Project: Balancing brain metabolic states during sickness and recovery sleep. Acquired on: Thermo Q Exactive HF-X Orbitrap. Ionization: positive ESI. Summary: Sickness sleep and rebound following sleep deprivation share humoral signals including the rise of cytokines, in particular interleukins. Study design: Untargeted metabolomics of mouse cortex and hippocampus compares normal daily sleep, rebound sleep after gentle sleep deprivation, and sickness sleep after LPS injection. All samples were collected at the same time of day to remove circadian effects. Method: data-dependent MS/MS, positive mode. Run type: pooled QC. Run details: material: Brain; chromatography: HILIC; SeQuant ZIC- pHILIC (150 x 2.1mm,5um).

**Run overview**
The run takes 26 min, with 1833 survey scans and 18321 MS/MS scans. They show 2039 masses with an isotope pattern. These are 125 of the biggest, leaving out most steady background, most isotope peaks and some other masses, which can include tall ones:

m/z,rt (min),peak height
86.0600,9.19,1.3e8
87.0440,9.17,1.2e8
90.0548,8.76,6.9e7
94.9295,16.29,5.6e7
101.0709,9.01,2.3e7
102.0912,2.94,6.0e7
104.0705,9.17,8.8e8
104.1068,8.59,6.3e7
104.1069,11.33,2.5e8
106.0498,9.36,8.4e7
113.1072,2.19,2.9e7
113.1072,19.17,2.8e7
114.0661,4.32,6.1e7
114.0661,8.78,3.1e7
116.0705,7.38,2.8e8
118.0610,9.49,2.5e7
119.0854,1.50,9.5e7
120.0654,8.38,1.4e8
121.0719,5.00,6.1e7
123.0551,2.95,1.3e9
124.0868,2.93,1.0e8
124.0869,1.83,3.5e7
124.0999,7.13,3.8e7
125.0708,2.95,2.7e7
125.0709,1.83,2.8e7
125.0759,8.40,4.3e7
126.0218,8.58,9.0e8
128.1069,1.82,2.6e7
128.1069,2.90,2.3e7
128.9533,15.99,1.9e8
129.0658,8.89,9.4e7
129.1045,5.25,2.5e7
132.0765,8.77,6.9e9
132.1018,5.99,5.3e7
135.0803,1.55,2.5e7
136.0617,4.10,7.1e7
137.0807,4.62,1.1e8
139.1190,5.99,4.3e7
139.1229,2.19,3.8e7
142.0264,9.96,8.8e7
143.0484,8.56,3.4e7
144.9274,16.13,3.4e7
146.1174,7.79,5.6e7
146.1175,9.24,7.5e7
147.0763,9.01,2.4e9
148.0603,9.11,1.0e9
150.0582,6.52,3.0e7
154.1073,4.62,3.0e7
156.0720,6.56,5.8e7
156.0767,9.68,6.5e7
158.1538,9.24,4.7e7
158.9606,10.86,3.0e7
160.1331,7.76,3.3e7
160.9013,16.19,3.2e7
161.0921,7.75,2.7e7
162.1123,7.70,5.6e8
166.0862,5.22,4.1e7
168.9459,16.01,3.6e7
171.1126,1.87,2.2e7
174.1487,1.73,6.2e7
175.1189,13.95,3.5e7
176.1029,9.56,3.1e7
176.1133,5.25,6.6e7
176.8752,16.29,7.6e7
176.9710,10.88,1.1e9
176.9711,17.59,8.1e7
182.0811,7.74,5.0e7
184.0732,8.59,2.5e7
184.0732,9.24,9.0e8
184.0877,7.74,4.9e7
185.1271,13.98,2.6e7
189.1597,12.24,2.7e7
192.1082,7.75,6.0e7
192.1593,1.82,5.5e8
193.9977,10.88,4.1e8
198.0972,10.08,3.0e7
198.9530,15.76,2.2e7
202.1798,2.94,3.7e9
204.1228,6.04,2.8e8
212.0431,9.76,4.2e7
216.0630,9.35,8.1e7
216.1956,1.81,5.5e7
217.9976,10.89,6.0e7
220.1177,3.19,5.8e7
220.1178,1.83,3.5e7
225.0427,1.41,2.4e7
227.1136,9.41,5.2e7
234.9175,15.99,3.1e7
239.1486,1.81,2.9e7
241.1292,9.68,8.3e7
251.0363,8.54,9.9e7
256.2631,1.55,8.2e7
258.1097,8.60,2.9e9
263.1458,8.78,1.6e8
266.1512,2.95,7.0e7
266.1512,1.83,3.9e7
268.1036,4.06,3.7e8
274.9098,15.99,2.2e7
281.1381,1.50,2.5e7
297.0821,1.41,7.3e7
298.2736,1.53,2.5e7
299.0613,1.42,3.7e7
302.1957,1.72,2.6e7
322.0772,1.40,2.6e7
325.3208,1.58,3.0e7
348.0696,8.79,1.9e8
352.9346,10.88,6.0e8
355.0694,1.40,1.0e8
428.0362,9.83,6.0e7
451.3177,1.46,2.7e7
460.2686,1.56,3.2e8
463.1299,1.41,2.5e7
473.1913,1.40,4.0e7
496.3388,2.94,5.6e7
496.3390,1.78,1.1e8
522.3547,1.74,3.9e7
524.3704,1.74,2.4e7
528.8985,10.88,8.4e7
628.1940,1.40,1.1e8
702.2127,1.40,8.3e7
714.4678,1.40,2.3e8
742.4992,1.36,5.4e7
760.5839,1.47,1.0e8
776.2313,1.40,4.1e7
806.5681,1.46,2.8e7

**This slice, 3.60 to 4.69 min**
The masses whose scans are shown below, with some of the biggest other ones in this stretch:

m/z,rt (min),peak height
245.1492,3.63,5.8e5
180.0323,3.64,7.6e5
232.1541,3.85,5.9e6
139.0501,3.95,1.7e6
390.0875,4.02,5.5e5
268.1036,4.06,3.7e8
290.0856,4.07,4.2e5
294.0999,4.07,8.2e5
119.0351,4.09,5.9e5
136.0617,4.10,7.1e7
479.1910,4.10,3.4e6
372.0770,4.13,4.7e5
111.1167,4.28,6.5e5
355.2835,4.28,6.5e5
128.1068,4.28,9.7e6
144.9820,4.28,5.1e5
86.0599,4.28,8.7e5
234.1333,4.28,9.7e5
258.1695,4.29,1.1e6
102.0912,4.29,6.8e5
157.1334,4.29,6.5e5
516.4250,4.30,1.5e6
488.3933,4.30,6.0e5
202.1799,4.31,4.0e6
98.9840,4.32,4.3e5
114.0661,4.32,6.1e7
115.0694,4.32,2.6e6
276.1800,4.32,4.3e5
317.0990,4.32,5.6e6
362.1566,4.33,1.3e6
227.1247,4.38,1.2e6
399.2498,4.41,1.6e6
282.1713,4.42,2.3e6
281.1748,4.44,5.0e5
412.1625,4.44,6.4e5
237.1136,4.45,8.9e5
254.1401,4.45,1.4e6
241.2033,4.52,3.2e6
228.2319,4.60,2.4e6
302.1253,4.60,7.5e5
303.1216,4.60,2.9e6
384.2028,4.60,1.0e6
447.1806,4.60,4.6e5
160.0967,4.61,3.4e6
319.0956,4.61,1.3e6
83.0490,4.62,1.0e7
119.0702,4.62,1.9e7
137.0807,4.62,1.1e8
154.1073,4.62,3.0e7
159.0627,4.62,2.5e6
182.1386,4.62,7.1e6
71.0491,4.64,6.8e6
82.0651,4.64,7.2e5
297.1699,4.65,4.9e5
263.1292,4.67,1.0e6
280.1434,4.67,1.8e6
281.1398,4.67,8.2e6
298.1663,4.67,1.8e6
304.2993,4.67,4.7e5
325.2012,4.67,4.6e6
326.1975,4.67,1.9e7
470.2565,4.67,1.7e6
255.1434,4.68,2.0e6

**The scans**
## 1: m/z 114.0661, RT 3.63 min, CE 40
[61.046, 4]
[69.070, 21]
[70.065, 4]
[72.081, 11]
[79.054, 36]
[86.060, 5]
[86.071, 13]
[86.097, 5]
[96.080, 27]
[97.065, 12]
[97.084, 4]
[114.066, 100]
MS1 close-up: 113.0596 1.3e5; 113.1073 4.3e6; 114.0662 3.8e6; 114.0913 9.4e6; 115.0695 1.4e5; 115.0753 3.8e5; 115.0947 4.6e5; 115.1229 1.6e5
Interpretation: Tentative composition C4H8N3O+. The call may need more than this one scan. The spectrum may be mixed.

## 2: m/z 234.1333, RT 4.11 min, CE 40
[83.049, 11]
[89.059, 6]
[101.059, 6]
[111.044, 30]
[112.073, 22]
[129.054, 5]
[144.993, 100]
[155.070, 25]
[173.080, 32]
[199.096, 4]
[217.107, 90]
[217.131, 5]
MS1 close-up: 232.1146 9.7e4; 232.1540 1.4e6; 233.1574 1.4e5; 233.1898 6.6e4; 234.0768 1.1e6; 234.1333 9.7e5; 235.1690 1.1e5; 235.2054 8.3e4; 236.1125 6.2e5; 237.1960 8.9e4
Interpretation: Composition C10H20NO5+; not identified further. (p = 1.00) The spectrum may be mixed.
Peak formulas, by exact mass: 83.049 = C5H7O+ loss of C5H13NO4; 89.059 = C4H9O2+ loss of C6H11NO3; 101.059 = C5H9O2+ loss of C5H11NO3; 111.044 = C6H7O2+; 129.054 = C6H9O3+ loss of C4H11NO2; 155.070 = C8H11O3+; 173.080 = C8H13O4+ loss of C2H7NO; 199.096 = C10H15O4+ loss of H2O + NH3; 217.107 = C10H17O5+ loss of NH3

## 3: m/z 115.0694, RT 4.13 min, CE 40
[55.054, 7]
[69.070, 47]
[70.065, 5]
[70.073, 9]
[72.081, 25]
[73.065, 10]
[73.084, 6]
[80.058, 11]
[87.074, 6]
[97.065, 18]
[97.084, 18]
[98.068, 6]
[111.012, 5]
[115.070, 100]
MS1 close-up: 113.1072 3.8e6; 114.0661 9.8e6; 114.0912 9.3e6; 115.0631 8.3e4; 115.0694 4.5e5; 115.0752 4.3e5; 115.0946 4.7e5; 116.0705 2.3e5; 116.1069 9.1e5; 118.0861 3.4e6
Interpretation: Unassigned. The spectrum may be mixed.

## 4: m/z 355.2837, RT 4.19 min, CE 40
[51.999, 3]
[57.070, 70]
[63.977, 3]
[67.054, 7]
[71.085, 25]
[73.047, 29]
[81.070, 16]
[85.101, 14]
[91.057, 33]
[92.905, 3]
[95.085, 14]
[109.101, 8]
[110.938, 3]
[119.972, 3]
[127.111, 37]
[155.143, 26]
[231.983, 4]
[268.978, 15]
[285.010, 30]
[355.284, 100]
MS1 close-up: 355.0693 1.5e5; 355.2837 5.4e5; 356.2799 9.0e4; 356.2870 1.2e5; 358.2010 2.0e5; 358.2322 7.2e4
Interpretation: Tentative composition C21H39O4+. Possibly formed in the source. (p = 0.70).
Peak formulas, by exact mass: 57.070 = C4H9+; 67.054 = C5H7+; 71.085 = C5H11+; 81.070 = C6H9+; 85.101 = C6H13+; 95.085 = C7H11+; 109.101 = C8H13+; 127.111 = C8H15O+; 155.143 = C10H19O+; 355.284 = precursor

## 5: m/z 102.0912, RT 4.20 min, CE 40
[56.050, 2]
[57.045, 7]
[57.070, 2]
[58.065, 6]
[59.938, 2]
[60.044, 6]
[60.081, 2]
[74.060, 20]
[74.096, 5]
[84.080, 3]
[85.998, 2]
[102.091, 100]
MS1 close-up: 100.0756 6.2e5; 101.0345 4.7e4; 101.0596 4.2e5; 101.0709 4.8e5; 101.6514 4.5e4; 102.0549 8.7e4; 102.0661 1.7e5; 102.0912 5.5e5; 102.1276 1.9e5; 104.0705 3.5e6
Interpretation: Composition C5H12NO+; not identified further. (p = 1.00). Class: Carboxylic acids and derivatives.
Peak formulas, by exact mass: 56.050 = C3H6N+ loss of C2H6O; 57.070 = C4H9+ loss of CH3NO; 58.065 = C3H8N+ loss of C2H4O; 60.044 = C2H6NO+ loss of C3H6; 60.081 = C3H10N+ loss of C2H2O; 74.060 = C3H8NO+ loss of C2H4; 74.096 = C4H12N+ loss of CO; 84.080 = C5H10N+ loss of H2O; 102.091 = precursor

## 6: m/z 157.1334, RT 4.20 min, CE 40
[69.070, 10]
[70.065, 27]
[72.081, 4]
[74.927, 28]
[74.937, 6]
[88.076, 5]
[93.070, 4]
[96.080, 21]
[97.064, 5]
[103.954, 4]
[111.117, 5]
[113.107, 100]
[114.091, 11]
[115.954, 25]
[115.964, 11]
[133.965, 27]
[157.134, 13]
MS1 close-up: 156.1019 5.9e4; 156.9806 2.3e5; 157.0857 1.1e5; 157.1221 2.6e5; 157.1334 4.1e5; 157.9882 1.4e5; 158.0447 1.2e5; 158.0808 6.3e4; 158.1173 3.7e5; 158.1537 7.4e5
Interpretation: Composition C8H17N2O+; not identified further. (p = 0.95).
Peak formulas, by exact mass: 69.070 = C5H9+ loss of C3H8N2O; 70.065 = C4H8N+ loss of C4H9NO; 72.081 = C4H10N+ loss of C4H7NO; 88.076 = C4H10NO+ loss of C4H7N; 93.070 = C7H9+; 96.080 = C6H10N+ loss of C2H7NO; 97.064 = C6H9O+ loss of C2H8N2; 113.107 = C6H13N2+ loss of C2H4O; 114.091 = C6H12NO+ loss of C2H5N; 157.134 = precursor

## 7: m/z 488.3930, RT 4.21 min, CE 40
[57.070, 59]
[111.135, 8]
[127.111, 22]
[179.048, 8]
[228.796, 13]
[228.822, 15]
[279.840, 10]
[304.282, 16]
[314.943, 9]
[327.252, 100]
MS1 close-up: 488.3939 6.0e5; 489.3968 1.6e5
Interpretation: Tentative composition C27H54NO6+.
Peak formulas, by exact mass: 57.070 = C4H9+; 127.111 = C8H15O+; 327.252 = C19H35O4+ loss of C8H19NO2

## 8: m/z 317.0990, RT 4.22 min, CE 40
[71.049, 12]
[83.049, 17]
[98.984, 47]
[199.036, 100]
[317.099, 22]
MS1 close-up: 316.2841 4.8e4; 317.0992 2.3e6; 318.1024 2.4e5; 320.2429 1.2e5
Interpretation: Likely formula C10H21O9P ([M+H]+, ion C10H22O9P+). (p = 0.84). Class: Organic phosphoric acids and derivatives.
Candidates, with the chance of each: O=P(O)(OCC(CO)(CO)CO)OCC1(CO)COC1 as [M+H]+ (in silico) 0.05; O=P1(OCC(CO)(CO)CO)OCC(CO)(CO)CO1 as [M+H]+ (in silico) 0.04; O=P(O)(OCC(CO)(CO)CO)OCC(CO)(CO)CO as [M+H-H2O]+ 0.04; not listed 0.87
Peak formulas, by exact mass: 71.049 = C4H7O+; 83.049 = C5H7O+; 98.984 = H4O4P+; 199.036 = C5H12O6P+ loss of C5H10O3; 317.099 = precursor

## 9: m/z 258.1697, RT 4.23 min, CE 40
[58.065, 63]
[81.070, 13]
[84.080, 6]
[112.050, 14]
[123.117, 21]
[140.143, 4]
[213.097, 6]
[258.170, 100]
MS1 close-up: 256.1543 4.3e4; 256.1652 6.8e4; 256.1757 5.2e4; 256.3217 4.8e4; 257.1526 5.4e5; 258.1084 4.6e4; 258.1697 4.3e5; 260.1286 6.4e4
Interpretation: Likely formula C13H23NO4 ([M+H]+, ion C13H24NO4+). (p = 0.98).
Candidates for C13H23NO4 [M+H]+, with the chance of each: 4-oxo-4-(2,2,6,6-tetramethylpiperidin-4-yl)oxybutanoic acid, CC1(C)CC(OC(=O)CCC(=O)O)CC(C)(C)N1 0.39; COC(=O)CC(=O)OC1CC(C)(C)NC(C)(C)C1 0.07; not listed 0.54
Peak formulas, by exact mass: 58.065 = C3H8N+; 81.070 = C6H9+ loss of C7H15NO4; 84.080 = C5H10N+ loss of C8H14O4; 123.117 = C9H15+ loss of C4H9NO4; 140.143 = C9H18N+ loss of C4H6O4; 258.170 = precursor

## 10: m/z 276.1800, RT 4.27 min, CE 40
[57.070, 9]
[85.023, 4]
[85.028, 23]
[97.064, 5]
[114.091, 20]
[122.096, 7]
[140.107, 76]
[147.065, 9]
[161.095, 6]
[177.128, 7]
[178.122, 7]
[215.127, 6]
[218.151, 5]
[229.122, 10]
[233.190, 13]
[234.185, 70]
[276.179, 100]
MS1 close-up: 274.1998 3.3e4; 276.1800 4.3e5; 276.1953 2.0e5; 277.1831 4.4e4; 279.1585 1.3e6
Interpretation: Tentative composition C13H26NO5+. Another ion of the same compound would help confirm this. (p = 0.72).
Peak formulas, by exact mass: 57.070 = C4H9+; 85.028 = C4H5O2+ loss of C9H21NO3; 97.064 = C6H9O+ loss of C7H17NO4; 114.091 = C6H12NO+ loss of C7H14O4; 122.096 = C8H12N+; 140.107 = C8H14NO+ loss of C5H12O4; 147.065 = C6H11O4+ loss of C7H15NO; 177.128 = C12H17O+; 178.122 = C11H16NO+; 215.127 = C11H19O4+ loss of C2H7NO; 276.179 = precursor

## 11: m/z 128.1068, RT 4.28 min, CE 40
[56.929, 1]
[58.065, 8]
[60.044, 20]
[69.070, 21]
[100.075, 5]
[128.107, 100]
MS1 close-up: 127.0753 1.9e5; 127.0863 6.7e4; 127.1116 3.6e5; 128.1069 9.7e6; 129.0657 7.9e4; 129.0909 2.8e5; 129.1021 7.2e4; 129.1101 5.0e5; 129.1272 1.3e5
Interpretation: Composition C7H14NO+; not identified further. (p = 1.00).
Peak formulas, by exact mass: 58.065 = C3H8N+ loss of C4H6O; 60.044 = C2H6NO+ loss of C5H8; 69.070 = C5H9+ loss of C2H5NO; 100.075 = C5H10NO+ loss of C2H4; 128.107 = precursor

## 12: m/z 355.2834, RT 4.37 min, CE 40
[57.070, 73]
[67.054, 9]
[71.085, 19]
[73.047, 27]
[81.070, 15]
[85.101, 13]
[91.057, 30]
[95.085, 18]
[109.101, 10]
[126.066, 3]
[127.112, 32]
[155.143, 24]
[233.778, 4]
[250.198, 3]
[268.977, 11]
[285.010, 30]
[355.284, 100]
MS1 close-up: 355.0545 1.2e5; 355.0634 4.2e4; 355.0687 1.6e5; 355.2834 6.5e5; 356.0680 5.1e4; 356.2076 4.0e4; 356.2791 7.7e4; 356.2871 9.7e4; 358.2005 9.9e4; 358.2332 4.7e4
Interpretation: Tentative composition C21H39O4+. Possibly formed in the source. (p = 0.70).
Peak formulas, by exact mass: 57.070 = C4H9+; 67.054 = C5H7+; 71.085 = C5H11+; 81.070 = C6H9+; 85.101 = C6H13+; 95.085 = C7H11+; 109.101 = C8H13+; 127.112 = C8H15O+; 155.143 = C10H19O+; 355.284 = precursor

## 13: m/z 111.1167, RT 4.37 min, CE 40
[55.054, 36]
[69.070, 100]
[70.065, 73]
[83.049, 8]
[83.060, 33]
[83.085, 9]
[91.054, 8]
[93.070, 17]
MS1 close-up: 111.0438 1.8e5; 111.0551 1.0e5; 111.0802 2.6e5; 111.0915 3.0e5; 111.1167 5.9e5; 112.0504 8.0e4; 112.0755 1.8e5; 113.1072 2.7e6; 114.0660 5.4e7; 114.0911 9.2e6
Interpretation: Neutral losses: C3H6 to 69.070, C4H8 to 55.054. By mass alone: 83.085 C6H11+, 69.070 C5H9+, 55.054 C4H7+. The spectrum may be mixed.

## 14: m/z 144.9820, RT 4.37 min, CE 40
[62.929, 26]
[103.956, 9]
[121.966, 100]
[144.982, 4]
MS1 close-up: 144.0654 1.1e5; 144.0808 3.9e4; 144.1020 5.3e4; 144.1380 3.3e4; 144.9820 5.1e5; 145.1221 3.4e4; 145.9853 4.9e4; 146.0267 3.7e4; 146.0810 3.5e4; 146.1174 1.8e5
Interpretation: Reads as inorganic or metal-containing ion. A better scan would help confirm this. (p = 0.78)

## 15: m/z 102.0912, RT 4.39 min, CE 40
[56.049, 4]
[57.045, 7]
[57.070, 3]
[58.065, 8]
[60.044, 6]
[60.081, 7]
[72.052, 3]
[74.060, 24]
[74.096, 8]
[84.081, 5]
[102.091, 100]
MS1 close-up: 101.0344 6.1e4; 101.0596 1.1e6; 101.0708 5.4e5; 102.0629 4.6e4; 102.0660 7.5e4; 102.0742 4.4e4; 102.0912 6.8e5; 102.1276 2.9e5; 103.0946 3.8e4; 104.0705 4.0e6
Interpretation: Composition C5H12NO+; not identified further. (p = 1.00). Class: Carboxylic acids and derivatives.
Peak formulas, by exact mass: 56.049 = C3H6N+ loss of C2H6O; 57.070 = C4H9+ loss of CH3NO; 58.065 = C3H8N+ loss of C2H4O; 60.044 = C2H6NO+ loss of C3H6; 60.081 = C3H10N+ loss of C2H2O; 74.060 = C3H8NO+ loss of C2H4; 74.096 = C4H12N+ loss of CO; 84.081 = C5H10N+ loss of H2O; 102.091 = precursor

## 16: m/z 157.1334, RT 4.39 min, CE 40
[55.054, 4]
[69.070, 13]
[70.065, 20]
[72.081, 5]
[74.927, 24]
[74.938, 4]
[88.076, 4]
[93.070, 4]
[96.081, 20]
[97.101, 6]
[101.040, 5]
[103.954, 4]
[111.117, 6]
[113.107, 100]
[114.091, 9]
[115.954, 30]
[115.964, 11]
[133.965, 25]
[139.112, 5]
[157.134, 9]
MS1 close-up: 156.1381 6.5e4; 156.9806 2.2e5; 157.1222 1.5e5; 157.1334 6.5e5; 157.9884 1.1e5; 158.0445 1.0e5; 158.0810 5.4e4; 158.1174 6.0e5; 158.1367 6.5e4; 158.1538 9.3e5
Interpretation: Composition C8H17N2O+; not identified further. (p = 0.95).
Peak formulas, by exact mass: 55.054 = C4H7+ loss of C4H10N2O; 69.070 = C5H9+ loss of C3H8N2O; 70.065 = C4H8N+ loss of C4H9NO; 72.081 = C4H10N+ loss of C4H7NO; 88.076 = C4H10NO+ loss of C4H7N; 93.070 = C7H9+; 96.081 = C6H10N+ loss of C2H7NO; 97.101 = C7H13+ loss of CH4N2O; 113.107 = C6H13N2+ loss of C2H4O; 114.091 = C6H12NO+ loss of C2H5N; 157.134 = precursor

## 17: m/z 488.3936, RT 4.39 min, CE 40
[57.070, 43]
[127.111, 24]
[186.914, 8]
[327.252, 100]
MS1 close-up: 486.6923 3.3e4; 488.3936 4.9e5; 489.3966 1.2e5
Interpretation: Tentative composition C27H54NO6+.
Peak formulas, by exact mass: 57.070 = C4H9+; 127.111 = C8H15O+; 327.252 = C19H35O4+ loss of C8H19NO2

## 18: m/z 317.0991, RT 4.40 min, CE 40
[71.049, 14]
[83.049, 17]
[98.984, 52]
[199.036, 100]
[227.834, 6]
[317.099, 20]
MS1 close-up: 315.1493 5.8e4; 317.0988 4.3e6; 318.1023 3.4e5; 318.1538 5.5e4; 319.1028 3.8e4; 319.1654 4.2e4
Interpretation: Likely formula C10H21O9P ([M+H]+, ion C10H22O9P+). (p = 0.84). Class: Organic phosphoric acids and derivatives.
Candidates, with the chance of each: O=P(O)(OCC(CO)(CO)CO)OCC1(CO)COC1 as [M+H]+ (in silico) 0.05; O=P1(OCC(CO)(CO)CO)OCC(CO)(CO)CO1 as [M+H]+ (in silico) 0.04; O=P(O)(OCC(CO)(CO)CO)OCC(CO)(CO)CO as [M+H-H2O]+ 0.04; not listed 0.87
Peak formulas, by exact mass: 71.049 = C4H7O+; 83.049 = C5H7O+; 98.984 = H4O4P+; 199.036 = C5H12O6P+ loss of C5H10O3; 317.099 = precursor

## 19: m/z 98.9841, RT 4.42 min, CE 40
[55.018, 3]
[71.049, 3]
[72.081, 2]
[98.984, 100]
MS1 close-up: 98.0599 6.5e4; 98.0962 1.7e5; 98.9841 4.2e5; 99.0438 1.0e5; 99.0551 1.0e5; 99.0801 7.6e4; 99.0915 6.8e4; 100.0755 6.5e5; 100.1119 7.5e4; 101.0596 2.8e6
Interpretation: Composition H4O4P+; not identified further. Possibly formed in the source.

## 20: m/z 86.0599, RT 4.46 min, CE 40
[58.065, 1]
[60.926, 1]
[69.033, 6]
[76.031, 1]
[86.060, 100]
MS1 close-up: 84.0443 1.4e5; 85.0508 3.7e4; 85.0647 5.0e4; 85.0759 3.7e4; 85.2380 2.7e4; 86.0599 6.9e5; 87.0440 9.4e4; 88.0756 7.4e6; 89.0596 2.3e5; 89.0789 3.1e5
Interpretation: Composition C4H8NO+; not identified further. Possibly formed in the source. (p = 1.00).
Peak formulas, by exact mass: 58.065 = C3H8N+ loss of CO; 69.033 = C4H5O+ loss of NH3; 86.060 = precursor

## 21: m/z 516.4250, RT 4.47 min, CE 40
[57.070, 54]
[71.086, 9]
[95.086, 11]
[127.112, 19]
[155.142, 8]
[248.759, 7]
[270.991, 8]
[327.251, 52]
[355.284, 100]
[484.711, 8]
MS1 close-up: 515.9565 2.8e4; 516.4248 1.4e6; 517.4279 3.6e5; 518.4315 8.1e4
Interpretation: Likely formula C29H54O6 ([M+NH4]+, ion C29H58NO6+). (p = 0.96). Class: Glycerolipids.
Peak formulas, by exact mass: 57.070 = C4H9+; 71.086 = C5H11+; 95.086 = C7H11+; 127.112 = C8H15O+; 155.142 = C10H19O+; 355.284 = C21H39O4+ loss of C8H19NO2

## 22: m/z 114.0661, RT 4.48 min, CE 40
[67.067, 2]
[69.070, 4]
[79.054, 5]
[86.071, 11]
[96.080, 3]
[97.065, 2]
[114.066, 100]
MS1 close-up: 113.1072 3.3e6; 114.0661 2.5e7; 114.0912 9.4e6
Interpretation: Composition C4H8N3O+; not identified further. A better scan would help confirm this.

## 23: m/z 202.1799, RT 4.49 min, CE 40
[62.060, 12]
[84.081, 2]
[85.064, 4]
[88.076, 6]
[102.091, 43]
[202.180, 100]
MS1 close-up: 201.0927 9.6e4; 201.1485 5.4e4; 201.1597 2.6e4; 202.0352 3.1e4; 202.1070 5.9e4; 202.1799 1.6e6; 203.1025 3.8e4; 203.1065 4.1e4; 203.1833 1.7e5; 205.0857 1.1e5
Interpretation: C11H23NO2, seen as [M+H]+. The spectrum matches 4-Hydroxy-1-(2-hydroxyethyl)-2,2,6,6-tetramethylpiperidine, CC1(C)CC(O)CC(C)(C)N1CCO (MSI level 2).
Peak formulas, by exact mass: 62.060 = C2H8NO+ loss of C9H16O; 84.081 = C5H10N+ tetrahydropyridinium (piperidine type); 85.064 = C5H9O+ loss of C6H15NO; 88.076 = C4H10NO+ loss of C7H14O; 102.091 = C5H12NO+ loss of C6H12O; 202.180 = precursor

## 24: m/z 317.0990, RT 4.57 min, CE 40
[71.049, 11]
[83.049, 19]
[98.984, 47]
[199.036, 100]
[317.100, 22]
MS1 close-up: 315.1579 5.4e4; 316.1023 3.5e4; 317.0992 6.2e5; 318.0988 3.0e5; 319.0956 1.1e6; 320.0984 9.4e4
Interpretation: Likely formula C10H21O9P ([M+H]+, ion C10H22O9P+). (p = 0.84). Class: Organic phosphoric acids and derivatives.
Candidates, with the chance of each: O=P(O)(OCC(CO)(CO)CO)OCC1(CO)COC1 as [M+H]+ (in silico) 0.05; O=P1(OCC(CO)(CO)CO)OCC(CO)(CO)CO1 as [M+H]+ (in silico) 0.04; O=P(O)(OCC(CO)(CO)CO)OCC(CO)(CO)CO as [M+H-H2O]+ 0.04; not listed 0.87
Peak formulas, by exact mass: 71.049 = C4H7O+; 83.049 = C5H7O+; 98.984 = H4O4P+; 199.036 = C5H12O6P+ loss of C5H10O3; 317.100 = precursor

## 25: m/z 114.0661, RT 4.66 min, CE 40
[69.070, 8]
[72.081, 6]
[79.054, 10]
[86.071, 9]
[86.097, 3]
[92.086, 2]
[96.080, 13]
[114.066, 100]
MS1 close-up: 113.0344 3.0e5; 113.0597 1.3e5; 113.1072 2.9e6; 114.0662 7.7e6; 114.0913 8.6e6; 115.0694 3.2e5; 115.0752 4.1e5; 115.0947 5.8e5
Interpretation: Tentative composition C4H8N3O+. The call may need more than this one scan. The spectrum may be mixed.

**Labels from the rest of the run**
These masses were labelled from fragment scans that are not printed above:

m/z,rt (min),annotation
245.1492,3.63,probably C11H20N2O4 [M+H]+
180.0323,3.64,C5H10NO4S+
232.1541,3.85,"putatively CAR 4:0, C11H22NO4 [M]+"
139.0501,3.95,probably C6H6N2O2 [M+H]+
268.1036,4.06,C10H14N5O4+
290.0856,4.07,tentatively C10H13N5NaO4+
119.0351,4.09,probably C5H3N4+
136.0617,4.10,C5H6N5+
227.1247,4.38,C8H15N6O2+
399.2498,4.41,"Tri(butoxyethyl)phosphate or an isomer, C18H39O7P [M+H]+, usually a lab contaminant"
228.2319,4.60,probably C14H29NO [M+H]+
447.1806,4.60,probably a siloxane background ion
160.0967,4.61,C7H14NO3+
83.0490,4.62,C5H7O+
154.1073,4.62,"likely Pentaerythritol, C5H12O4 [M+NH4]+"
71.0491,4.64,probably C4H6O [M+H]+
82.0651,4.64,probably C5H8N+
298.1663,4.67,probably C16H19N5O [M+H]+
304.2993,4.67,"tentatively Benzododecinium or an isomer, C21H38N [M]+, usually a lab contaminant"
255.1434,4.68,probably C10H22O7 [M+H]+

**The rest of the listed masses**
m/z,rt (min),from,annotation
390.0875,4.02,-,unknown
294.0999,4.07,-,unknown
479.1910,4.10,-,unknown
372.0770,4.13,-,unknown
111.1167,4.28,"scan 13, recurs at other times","unknown (perhaps background, or a peak's tail)"
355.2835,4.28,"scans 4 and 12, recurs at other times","tentatively C21H39O4+ (perhaps background, or a peak's tail)"
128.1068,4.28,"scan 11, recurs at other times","C7H14NO+ (perhaps background, or a peak's tail)"
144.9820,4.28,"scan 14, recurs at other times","probably an inorganic or metal-containing ion (perhaps background, or a peak's tail)"
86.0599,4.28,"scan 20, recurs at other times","C4H8NO+ (perhaps background, or a peak's tail)"
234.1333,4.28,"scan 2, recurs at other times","C10H20NO5+ (the spectrum may be mixed) (perhaps background, or a peak's tail)"
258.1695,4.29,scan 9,probably C13H23NO4 [M+H]+
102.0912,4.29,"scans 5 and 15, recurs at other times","C5H12NO+ (perhaps background, or a peak's tail)"
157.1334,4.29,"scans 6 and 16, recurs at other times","C8H17N2O+ (perhaps background, or a peak's tail)"
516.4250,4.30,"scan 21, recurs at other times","probably C29H54O6 [M+NH4]+ (perhaps background, or a peak's tail)"
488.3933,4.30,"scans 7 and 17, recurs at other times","tentatively C27H54NO6+ (perhaps background, or a peak's tail)"
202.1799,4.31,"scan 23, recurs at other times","putatively 4-Hydroxy-1-(2-hydroxyethyl)-2,2,6,6-tetramethylpiperidine, C11H23NO2 [M+H]+, usually a lab contaminant (perhaps background, or a peak's tail)"
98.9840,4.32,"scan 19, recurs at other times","probably H4O4P+ (perhaps background, or a peak's tail)"
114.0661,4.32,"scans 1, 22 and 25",tentatively C4H8N3O+ (the spectrum may be mixed)
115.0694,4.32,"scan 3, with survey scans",probably an isotope peak of 114.0661
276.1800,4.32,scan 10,tentatively C13H26NO5+
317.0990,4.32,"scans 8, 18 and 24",probably C10H21O9P [M+H]+
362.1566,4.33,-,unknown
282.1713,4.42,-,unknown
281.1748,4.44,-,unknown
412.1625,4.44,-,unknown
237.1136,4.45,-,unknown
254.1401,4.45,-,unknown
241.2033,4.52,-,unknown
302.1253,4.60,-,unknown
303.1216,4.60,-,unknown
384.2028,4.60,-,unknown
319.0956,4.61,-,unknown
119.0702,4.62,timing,probably [M+H-H2O]+ of the molecule that gives 154.1073 (likely Pentaerythritol)
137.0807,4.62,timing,probably [M+H]+ of the molecule that gives 154.1073 (likely Pentaerythritol)
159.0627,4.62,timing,probably [M+Na]+ of the molecule that gives 154.1073 (likely Pentaerythritol)
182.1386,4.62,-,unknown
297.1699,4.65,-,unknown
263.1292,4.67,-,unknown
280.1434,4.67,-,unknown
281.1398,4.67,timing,probably [M+H-NH3]+ of the molecule that gives 298.1663 (C16H19N5O)
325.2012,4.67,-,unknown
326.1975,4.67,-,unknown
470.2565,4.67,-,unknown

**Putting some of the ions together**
- At 4.62 min, 4 masses probably come from one molecule, likely Pentaerythritol (C5H12O4): 154.1073 [M+NH4]+, 137.0807 [M+H]+, 159.0627 [M+Na]+ and 119.0702 [M+H-H2O]+.
- At 4.67 min, 2 masses probably come from one molecule, C16H19N5O: 298.1663 [M+H]+ and 281.1398 [M+H-NH3]+.